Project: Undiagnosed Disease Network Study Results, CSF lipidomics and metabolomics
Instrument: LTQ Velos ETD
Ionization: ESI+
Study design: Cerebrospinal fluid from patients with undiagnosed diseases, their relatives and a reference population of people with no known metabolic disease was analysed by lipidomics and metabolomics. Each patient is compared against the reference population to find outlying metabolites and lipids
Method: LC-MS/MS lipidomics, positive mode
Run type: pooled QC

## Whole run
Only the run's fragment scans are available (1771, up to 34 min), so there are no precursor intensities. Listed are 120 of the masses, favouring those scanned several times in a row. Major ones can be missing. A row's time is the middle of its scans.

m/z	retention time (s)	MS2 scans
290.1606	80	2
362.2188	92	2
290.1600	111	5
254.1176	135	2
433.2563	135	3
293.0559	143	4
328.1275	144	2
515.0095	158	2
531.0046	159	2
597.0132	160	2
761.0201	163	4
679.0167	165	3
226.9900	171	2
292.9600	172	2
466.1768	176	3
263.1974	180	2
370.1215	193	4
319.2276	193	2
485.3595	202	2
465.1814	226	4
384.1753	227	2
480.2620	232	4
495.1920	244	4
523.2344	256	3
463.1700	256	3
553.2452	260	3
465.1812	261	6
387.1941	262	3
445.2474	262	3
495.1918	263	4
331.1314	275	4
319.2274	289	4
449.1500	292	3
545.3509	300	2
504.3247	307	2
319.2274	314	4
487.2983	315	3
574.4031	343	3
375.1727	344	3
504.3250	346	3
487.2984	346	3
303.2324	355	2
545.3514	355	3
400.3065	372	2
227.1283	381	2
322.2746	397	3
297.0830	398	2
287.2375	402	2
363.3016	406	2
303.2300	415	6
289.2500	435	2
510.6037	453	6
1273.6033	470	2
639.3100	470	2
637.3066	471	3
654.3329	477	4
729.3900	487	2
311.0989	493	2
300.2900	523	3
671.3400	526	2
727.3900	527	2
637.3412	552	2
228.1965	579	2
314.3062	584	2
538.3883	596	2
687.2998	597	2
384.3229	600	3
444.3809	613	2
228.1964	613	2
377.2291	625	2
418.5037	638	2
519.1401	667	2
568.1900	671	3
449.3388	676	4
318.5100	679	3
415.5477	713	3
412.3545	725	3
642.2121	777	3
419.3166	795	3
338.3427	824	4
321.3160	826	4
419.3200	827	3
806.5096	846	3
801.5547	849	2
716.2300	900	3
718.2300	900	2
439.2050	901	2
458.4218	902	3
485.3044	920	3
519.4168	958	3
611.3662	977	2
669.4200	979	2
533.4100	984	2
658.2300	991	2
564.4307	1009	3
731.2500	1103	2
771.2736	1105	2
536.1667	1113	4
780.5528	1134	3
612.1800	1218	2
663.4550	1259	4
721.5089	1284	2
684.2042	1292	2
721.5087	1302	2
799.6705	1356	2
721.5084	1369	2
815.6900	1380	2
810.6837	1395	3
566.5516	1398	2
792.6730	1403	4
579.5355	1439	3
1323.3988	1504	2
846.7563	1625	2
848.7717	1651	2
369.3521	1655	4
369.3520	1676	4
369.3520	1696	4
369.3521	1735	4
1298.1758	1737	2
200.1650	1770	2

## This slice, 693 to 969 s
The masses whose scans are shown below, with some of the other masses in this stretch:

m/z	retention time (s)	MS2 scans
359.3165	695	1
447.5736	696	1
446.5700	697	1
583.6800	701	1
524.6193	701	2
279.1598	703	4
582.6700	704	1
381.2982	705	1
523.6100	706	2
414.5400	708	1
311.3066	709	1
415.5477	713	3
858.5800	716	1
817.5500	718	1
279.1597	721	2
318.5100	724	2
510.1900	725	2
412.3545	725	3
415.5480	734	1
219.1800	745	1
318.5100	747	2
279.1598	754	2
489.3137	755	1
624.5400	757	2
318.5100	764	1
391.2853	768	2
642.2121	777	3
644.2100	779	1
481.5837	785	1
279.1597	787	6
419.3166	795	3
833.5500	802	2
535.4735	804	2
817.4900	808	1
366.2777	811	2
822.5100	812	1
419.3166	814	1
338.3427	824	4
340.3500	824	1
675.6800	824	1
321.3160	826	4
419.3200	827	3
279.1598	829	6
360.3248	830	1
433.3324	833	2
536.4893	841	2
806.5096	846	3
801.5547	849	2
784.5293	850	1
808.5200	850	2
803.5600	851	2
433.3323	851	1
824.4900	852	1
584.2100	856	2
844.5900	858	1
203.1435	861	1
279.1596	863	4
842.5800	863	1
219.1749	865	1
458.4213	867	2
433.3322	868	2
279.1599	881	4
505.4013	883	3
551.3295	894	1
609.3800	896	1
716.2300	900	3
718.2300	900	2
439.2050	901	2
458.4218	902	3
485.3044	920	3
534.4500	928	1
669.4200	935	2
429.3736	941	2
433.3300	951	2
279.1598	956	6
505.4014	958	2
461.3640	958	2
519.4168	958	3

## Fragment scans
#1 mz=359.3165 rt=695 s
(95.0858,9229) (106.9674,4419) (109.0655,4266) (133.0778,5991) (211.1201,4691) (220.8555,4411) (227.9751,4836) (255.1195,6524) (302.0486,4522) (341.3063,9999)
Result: Ion formula C21H43O4+; adduct and structure open.

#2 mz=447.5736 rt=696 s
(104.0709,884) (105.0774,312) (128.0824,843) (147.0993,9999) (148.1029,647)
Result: By mass alone: 128.0824 C5H10N3O+, 104.0709 C4H10NO2+. No confident formula. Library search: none.

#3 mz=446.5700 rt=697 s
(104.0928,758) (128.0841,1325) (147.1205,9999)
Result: Reads as siloxane background ion. This scan alone may not settle the call.

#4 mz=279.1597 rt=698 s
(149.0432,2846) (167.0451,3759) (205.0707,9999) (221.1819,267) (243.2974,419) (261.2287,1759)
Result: Ion formula C16H23O4+; adduct and structure open. This scan alone may not settle the call. Much of the strong signal is not assigned to this ion.

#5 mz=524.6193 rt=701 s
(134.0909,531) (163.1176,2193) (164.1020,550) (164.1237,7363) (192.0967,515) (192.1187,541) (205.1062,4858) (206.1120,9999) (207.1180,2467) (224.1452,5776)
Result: Reads as inorganic or metal-containing ion. This scan alone may not settle the call.

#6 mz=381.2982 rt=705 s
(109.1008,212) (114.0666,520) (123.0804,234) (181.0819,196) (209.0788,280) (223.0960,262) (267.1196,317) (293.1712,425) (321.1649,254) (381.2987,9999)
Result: Ion formula C21H42NaO4+; adduct and structure open. This ion alone may not settle the call.

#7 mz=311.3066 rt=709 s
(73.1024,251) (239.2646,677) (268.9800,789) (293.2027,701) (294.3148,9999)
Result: Ion formula C19H39N2O+; adduct and structure open. This scan alone may not settle the call. Much of the strong signal is not assigned to this ion.

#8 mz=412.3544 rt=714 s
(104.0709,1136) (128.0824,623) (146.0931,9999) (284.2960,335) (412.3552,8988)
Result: Ion C23H46N3O3+, likely [M+H]+ of C23H45N3O3; structure open.
Candidates for C23H45N3O3 [M+H]+, with the chance of each:
- CCCCCCCCCCCCCCCCCC(=O)NC(=N)N(C)CC(=O)OC (in silico), p=0.13
- CCCCCCCCCCCCCCCCCC(=O)N(CCCC(=O)O)C(=N)N (in silico), p=0.03
- not listed, p=0.84
Annotated peaks:
- 104.0709 = C4H10NO2+
- 128.0824 = C5H10N3O+
- 146.0931 = C5H12N3O2+
- 412.3552 = C23H46N3O3+ precursor

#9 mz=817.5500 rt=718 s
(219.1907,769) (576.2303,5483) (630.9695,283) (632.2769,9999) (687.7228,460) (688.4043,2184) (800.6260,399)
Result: Best ion formula, uncertain: C48H73N4O7+. This scan alone may not settle the call. Much of the strong signal is not assigned to this ion.

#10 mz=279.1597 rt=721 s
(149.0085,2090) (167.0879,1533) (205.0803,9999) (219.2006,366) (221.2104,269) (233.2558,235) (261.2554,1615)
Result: Ion formula C16H23O4+; adduct and structure open. This scan alone may not settle the call. Much of the strong signal is not assigned to this ion.

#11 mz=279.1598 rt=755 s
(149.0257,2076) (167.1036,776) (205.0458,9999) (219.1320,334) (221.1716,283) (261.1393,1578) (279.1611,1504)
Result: Ion formula C16H23O4+; adduct and structure open. This scan alone may not settle the call. Much of the strong signal is not assigned to this ion.

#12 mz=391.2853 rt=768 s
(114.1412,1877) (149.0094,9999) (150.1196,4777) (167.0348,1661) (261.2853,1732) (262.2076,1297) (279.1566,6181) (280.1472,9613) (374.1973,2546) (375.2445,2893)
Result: Best ion formula, uncertain: C24H39O4+. Much of the strong signal is not assigned to this ion.

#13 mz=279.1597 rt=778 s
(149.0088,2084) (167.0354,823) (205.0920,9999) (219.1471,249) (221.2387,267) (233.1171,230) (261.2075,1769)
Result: Ion formula C16H23O4+; adduct and structure open. This scan alone may not settle the call. Much of the strong signal is not assigned to this ion.

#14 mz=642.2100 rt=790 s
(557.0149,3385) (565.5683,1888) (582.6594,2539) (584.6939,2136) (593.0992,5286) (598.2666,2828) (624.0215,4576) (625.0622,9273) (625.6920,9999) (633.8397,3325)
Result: Reads as siloxane background ion. This scan alone may not settle the call.

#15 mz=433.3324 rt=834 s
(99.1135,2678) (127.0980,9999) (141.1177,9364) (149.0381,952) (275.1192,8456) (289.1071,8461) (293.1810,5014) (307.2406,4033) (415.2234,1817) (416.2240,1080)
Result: Best ion formula, uncertain: C27H45O4+. This scan alone may not settle the call. Much of the strong signal is not assigned to this ion.

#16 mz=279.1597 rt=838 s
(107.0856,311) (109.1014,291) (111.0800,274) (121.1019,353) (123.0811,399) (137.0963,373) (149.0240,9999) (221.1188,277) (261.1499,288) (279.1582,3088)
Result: Ion C16H23O4+, likely [M+H]+ of C16H22O4; structure open. Class: Benzene and substituted derivatives.
Annotated peaks:
- 149.0240 = C8H5O3+
- 279.1582 = C16H23O4+ precursor

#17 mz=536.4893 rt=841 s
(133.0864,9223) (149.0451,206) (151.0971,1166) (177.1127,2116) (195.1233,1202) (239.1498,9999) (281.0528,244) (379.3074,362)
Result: By mass alone: 151.0971 C6H15O4+, 133.0864 C6H13O3+. No confident formula. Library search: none.

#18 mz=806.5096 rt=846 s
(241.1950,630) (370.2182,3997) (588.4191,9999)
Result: Ion C48H69N3NaO6+, likely [M+Na]+ of C48H69N3O6; structure open. Class: Benzene and substituted derivatives. This scan alone may not settle the call.
Annotated peaks:
- 241.1950 = C18H25+
- 370.2182 = C26H28NO+

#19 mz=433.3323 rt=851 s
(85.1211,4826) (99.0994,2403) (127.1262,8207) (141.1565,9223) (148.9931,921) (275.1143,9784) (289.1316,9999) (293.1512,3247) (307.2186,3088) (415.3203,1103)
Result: Best ion formula, uncertain: C27H45O4+. This scan alone may not settle the call. Much of the strong signal is not assigned to this ion.

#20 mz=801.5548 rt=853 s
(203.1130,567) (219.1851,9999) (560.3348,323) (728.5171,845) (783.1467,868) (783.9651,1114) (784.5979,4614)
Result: Appears at about the same time as scan 18, and together they fit one molecule, C48H69N3O6, as [M+Na]+ there and [M+NH4]+ here. So this ion is probably C48H73N4O6+.

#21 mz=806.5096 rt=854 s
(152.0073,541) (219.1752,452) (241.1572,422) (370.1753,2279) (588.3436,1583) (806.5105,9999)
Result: Tentatively CC(C)Cc1cc(Cn2c(=O)n(Cc3cc(CC(C)C)c(O)c(C(C)(C)C)c3)c(=O)n(Cc3cc(CC(C)C)c(O)c(C(C)(C)C)c3)c2=O)cc(C(C)(C)C)c1O or a related isomer (C48H69N3O6, [M+Na]+). Class: Benzene and substituted derivatives.
Annotated peaks:
- 152.0073 = C3H3N3NaO3+
- 219.1752 = C15H23O+
- 241.1572 = C15H22NaO+
- 370.1753 = C18H25N3NaO4+
- 806.5105 = C48H69N3NaO6+ precursor

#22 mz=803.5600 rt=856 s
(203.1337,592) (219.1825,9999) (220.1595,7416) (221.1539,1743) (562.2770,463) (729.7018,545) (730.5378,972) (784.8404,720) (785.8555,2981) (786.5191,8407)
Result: Best ion formula, uncertain: C48H73N4O6+. What was isolated is the M+2 isotope of that ion.

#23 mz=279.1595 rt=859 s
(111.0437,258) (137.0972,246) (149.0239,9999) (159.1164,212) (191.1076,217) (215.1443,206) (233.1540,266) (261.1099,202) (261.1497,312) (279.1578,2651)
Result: Tentatively Dibutyl phthalate, CCCCOC(=O)c1ccccc1C(=O)OCCCC or a related isomer (C16H22O4, [M+H]+). Class: Benzene and substituted derivatives.
Annotated peaks:
- 149.0239 = C8H5O3+
- 279.1578 = C16H23O4+ precursor

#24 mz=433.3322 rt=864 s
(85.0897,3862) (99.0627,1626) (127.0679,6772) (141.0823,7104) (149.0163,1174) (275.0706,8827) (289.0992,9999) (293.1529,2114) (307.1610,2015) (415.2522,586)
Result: Best ion formula, uncertain: C27H45O4+. This scan alone may not settle the call. Much of the strong signal is not assigned to this ion.

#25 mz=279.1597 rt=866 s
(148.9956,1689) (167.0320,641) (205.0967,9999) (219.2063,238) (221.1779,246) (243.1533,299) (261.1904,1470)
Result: Best ion formula, uncertain: C16H23O4+. Much of the strong signal is not assigned to this ion.

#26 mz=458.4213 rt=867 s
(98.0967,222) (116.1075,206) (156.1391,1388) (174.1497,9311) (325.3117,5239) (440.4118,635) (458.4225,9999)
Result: Ion C27H56NO4+, likely [M+H]+ of C27H55NO4; structure open.
Candidates for C27H55NO4 [M+H]+, with the chance of each:
- CCCCCCCCCCCCCCCCCC(=O)OC(C)CN(CC(C)O)CC(C)O (in silico), p=0.10
- not listed, p=0.90
Annotated peaks:
- 156.1391 = C9H18NO+
- 174.1497 = C9H20NO2+
- 325.3117 = C21H41O2+
- 440.4118 = C27H54NO3+ (H2O lost)
- 458.4225 = C27H56NO4+ precursor

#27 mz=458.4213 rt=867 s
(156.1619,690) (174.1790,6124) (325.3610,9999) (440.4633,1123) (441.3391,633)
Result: Ion formula C27H56NO4+; adduct and structure open. This scan alone may not settle the call.

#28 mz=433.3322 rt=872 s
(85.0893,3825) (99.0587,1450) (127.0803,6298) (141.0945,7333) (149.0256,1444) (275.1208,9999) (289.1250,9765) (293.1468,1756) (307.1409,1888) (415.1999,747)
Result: Best ion formula, uncertain: C27H45O4+. This scan alone may not settle the call. Much of the strong signal is not assigned to this ion.

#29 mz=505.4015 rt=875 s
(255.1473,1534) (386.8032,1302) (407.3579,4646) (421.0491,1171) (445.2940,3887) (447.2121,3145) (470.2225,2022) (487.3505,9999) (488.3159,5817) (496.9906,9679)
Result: Best ion formula, uncertain: C30H53N2O4+. This scan alone may not settle the call. Much of the strong signal is not assigned to this ion.

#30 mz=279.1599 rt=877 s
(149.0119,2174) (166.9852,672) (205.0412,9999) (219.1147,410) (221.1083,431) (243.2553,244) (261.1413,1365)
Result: Ion formula C16H23O4+; adduct and structure open. This scan alone may not settle the call. Much of the strong signal is not assigned to this ion.

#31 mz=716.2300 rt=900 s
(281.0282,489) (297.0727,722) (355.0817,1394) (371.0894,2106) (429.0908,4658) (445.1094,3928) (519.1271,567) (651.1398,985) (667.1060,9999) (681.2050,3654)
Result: Reads as siloxane background ion. This scan alone may not settle the call.

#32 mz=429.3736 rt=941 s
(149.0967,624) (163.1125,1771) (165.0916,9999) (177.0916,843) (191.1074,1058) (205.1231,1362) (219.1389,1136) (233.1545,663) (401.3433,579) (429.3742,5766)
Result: Ion formula C29H49O2+; adduct and structure open. Class: Prenol lipids.
Annotated peaks:
- 149.0967 = C10H13O+
- 163.1125 = C11H15O+
- 165.0916 = C10H13O2+
- 177.0916 = C11H13O2+
- 191.1074 = C12H15O2+
- 205.1231 = C13H17O2+
- 219.1389 = C14H19O2+
- 233.1545 = C15H21O2+
- 401.3433 = C27H45O2+ (C2H4 lost)
- 429.3742 = C29H49O2+ precursor

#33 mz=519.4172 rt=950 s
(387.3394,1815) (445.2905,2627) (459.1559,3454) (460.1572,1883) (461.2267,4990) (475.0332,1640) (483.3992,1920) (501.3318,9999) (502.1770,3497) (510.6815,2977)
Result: Best ion formula, uncertain: C31H55N2O4+. This scan alone may not settle the call.

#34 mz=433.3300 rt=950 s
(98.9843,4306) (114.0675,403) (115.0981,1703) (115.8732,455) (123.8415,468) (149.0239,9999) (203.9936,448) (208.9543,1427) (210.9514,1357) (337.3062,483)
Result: Best ion formula, uncertain: C27H45O4+.
Candidates for C27H44O4 [M+H]+, with the chance of each:
- 2-O-decyl 1-O-nonyl benzene-1,2-dicarboxylate, CCCCCCCCCCOC(=O)c1ccccc1C(=O)OCCCCCCCCC, p=0.10
- not listed, p=0.90
Annotated peaks:
- 149.0239 = C8H5O3+

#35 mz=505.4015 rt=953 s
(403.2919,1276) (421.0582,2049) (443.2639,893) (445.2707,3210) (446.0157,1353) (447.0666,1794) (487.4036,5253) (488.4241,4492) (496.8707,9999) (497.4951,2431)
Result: Best ion formula, uncertain: C30H53N2O4+. This scan alone may not settle the call. Much of the strong signal is not assigned to this ion.

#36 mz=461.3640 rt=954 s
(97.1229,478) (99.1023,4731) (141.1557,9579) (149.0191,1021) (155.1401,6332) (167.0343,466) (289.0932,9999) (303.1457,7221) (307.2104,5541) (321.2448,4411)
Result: Best ion formula, uncertain: C29H49O4+. This scan alone may not settle the call. Much of the strong signal is not assigned to this ion.

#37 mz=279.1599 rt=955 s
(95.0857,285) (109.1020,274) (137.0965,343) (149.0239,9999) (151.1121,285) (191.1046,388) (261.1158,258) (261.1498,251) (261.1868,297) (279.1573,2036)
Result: Tentatively Dibutyl phthalate, CCCCOC(=O)c1ccccc1C(=O)OCCCC or a related isomer (C16H22O4, [M+H]+). Class: Benzene and substituted derivatives.
Annotated peaks:
- 149.0239 = C8H5O3+
- 279.1573 = C16H23O4+ precursor

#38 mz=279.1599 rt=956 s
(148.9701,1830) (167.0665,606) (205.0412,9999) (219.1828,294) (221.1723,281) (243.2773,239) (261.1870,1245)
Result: Ion formula C16H23O4+; adduct and structure open. This scan alone may not settle the call. Much of the strong signal is not assigned to this ion.

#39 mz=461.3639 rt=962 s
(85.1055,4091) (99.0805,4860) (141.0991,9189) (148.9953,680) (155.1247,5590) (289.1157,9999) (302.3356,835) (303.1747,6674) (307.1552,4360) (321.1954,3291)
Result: Ion formula C29H49O4+; adduct and structure open. This scan alone may not settle the call. Much of the strong signal is not assigned to this ion.

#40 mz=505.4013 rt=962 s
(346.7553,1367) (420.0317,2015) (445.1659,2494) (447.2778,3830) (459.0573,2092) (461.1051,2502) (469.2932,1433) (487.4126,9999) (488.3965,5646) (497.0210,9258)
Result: Best ion formula, uncertain: C30H53N2O4+. This scan alone may not settle the call.

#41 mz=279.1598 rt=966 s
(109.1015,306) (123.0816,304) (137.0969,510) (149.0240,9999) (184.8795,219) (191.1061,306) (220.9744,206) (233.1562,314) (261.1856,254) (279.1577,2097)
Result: Tentatively Dibutyl phthalate, CCCCOC(=O)c1ccccc1C(=O)OCCCC or a related isomer (C16H22O4, [M+H]+). Class: Benzene and substituted derivatives.
Annotated peaks:
- 137.0969 = C9H13O+
- 149.0240 = C8H5O3+
- 279.1577 = C16H23O4+ precursor

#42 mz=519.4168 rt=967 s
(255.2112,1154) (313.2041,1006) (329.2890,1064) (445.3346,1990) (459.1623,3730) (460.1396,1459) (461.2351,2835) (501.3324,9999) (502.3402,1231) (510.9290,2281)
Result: Best ion formula, uncertain: C31H55N2O4+. This scan alone may not settle the call.

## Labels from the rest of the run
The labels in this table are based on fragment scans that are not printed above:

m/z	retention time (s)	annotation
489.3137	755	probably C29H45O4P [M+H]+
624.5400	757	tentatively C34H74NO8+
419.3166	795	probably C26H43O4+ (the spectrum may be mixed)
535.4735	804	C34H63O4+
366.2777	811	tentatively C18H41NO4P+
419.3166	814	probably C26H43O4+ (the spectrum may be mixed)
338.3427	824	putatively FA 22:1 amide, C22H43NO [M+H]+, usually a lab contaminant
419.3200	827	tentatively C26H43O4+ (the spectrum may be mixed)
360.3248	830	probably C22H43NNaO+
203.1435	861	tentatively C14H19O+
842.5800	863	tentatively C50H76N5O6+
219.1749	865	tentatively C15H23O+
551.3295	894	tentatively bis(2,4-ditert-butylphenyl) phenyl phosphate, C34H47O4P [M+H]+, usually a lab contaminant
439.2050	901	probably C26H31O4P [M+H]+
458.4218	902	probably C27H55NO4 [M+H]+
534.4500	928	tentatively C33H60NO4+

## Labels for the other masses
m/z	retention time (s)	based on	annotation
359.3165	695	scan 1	probably C21H43O4+
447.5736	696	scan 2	not assigned
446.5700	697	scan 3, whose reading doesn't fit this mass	not assigned
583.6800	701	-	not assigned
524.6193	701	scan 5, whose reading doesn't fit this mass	not assigned
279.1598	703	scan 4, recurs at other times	probably C16H23O4+ (the spectrum may be mixed) (perhaps background, or a peak's tail)
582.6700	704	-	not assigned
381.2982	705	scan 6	probably C21H42NaO4+
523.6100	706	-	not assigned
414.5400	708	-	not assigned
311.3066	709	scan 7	probably C19H39N2O+ (the spectrum may be mixed)
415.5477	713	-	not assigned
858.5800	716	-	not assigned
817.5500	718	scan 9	tentatively C48H73N4O7+ (the spectrum may be mixed)
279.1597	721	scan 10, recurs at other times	probably C16H23O4+ (the spectrum may be mixed) (perhaps background, or a peak's tail)
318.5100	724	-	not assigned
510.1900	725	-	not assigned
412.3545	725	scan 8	probably C23H45N3O3 [M+H]+
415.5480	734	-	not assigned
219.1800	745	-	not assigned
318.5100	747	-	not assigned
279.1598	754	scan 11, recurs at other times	probably C16H23O4+ (the spectrum may be mixed) (perhaps background, or a peak's tail)
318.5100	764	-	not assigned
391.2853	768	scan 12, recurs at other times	tentatively C24H39O4+ (the spectrum may be mixed) (perhaps background, or a peak's tail)
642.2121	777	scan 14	probably a siloxane background ion
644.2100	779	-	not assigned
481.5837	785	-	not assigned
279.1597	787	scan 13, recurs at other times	probably C16H23O4+ (the spectrum may be mixed) (perhaps background, or a peak's tail)
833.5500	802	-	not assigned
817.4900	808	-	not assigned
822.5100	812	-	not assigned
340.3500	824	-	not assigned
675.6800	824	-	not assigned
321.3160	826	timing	probably [M+H-NH3]+ of the molecule that gives 338.3427 (putatively FA 22:1 amide), usually a lab contaminant
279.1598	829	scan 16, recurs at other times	probably C16H22O4 [M+H]+ (perhaps background, or a peak's tail)
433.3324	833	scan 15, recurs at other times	tentatively C27H45O4+ (the spectrum may be mixed) (perhaps background, or a peak's tail)
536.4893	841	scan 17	not assigned
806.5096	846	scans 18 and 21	tentatively CC(C)Cc1cc(Cn2c(=O)n(Cc3cc(CC(C)C)c(O)c(C(C)(C)C)c3)c(=O)n(Cc3cc(CC(C)C)c(O)c(C(C)(C)C)c3)c2=O)cc(C(C)(C)C)c1O or an isomer, C48H69N3O6 [M+Na]+, usually a lab contaminant
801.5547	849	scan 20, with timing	probably [M+NH4]+ of the molecule that gives 806.5096 (C48H69N3O6), usually a lab contaminant
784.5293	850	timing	probably [M+H]+ of the molecule that gives 806.5096 (C48H69N3O6), usually a lab contaminant
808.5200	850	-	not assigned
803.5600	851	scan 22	perhaps an isotope peak of C48H73N4O6+
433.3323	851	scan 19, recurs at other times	tentatively C27H45O4+ (the spectrum may be mixed) (perhaps background, or a peak's tail)
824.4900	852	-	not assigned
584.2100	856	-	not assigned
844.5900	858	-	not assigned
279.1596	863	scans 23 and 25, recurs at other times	tentatively Dibutyl phthalate or an isomer, C16H22O4 [M+H]+, usually a lab contaminant (perhaps background, or a peak's tail)
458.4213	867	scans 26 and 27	probably C27H55NO4 [M+H]+
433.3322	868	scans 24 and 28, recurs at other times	tentatively C27H45O4+ (the spectrum may be mixed) (perhaps background, or a peak's tail)
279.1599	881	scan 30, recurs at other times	probably C16H23O4+ (the spectrum may be mixed) (perhaps background, or a peak's tail)
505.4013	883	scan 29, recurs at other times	tentatively C30H53N2O4+ (the spectrum may be mixed) (perhaps background, or a peak's tail)
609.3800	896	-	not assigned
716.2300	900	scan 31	probably a siloxane background ion
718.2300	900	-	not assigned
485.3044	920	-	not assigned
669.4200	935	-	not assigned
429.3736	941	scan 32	C29H49O2+
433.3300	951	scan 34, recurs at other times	tentatively C27H45O4+ (perhaps background, or a peak's tail)
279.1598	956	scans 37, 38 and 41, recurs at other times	tentatively Dibutyl phthalate or an isomer, C16H22O4 [M+H]+, usually a lab contaminant (perhaps background, or a peak's tail)
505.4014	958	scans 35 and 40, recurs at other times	tentatively C30H53N2O4+ (the spectrum may be mixed) (perhaps background, or a peak's tail)
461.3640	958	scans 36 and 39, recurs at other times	tentatively C29H49O4+ (the spectrum may be mixed) (perhaps background, or a peak's tail)
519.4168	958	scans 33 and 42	tentatively C31H55N2O4+

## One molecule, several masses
- At 824 s, 2 masses probably come from one molecule, putatively FA 22:1 amide (C22H43NO), usually a lab contaminant: 338.3427 [M+H]+ and 321.3160 [M+H-NH3]+.
- At 846 s, 3 masses probably come from one molecule, tentatively CC(C)Cc1cc(Cn2c(=O)n(Cc3cc(CC(C)C)c(O)c(C(C)(C)C)c3)c(=O)n(Cc3cc(CC(C)C)c(O)c(C(C)(C)C)c3)c2=O)cc(C(C)(C)C)c1O or an isomer (C48H69N3O6), usually a lab contaminant: 806.5096 [M+Na]+, 784.5293 [M+H]+ and 801.5547 [M+NH4]+.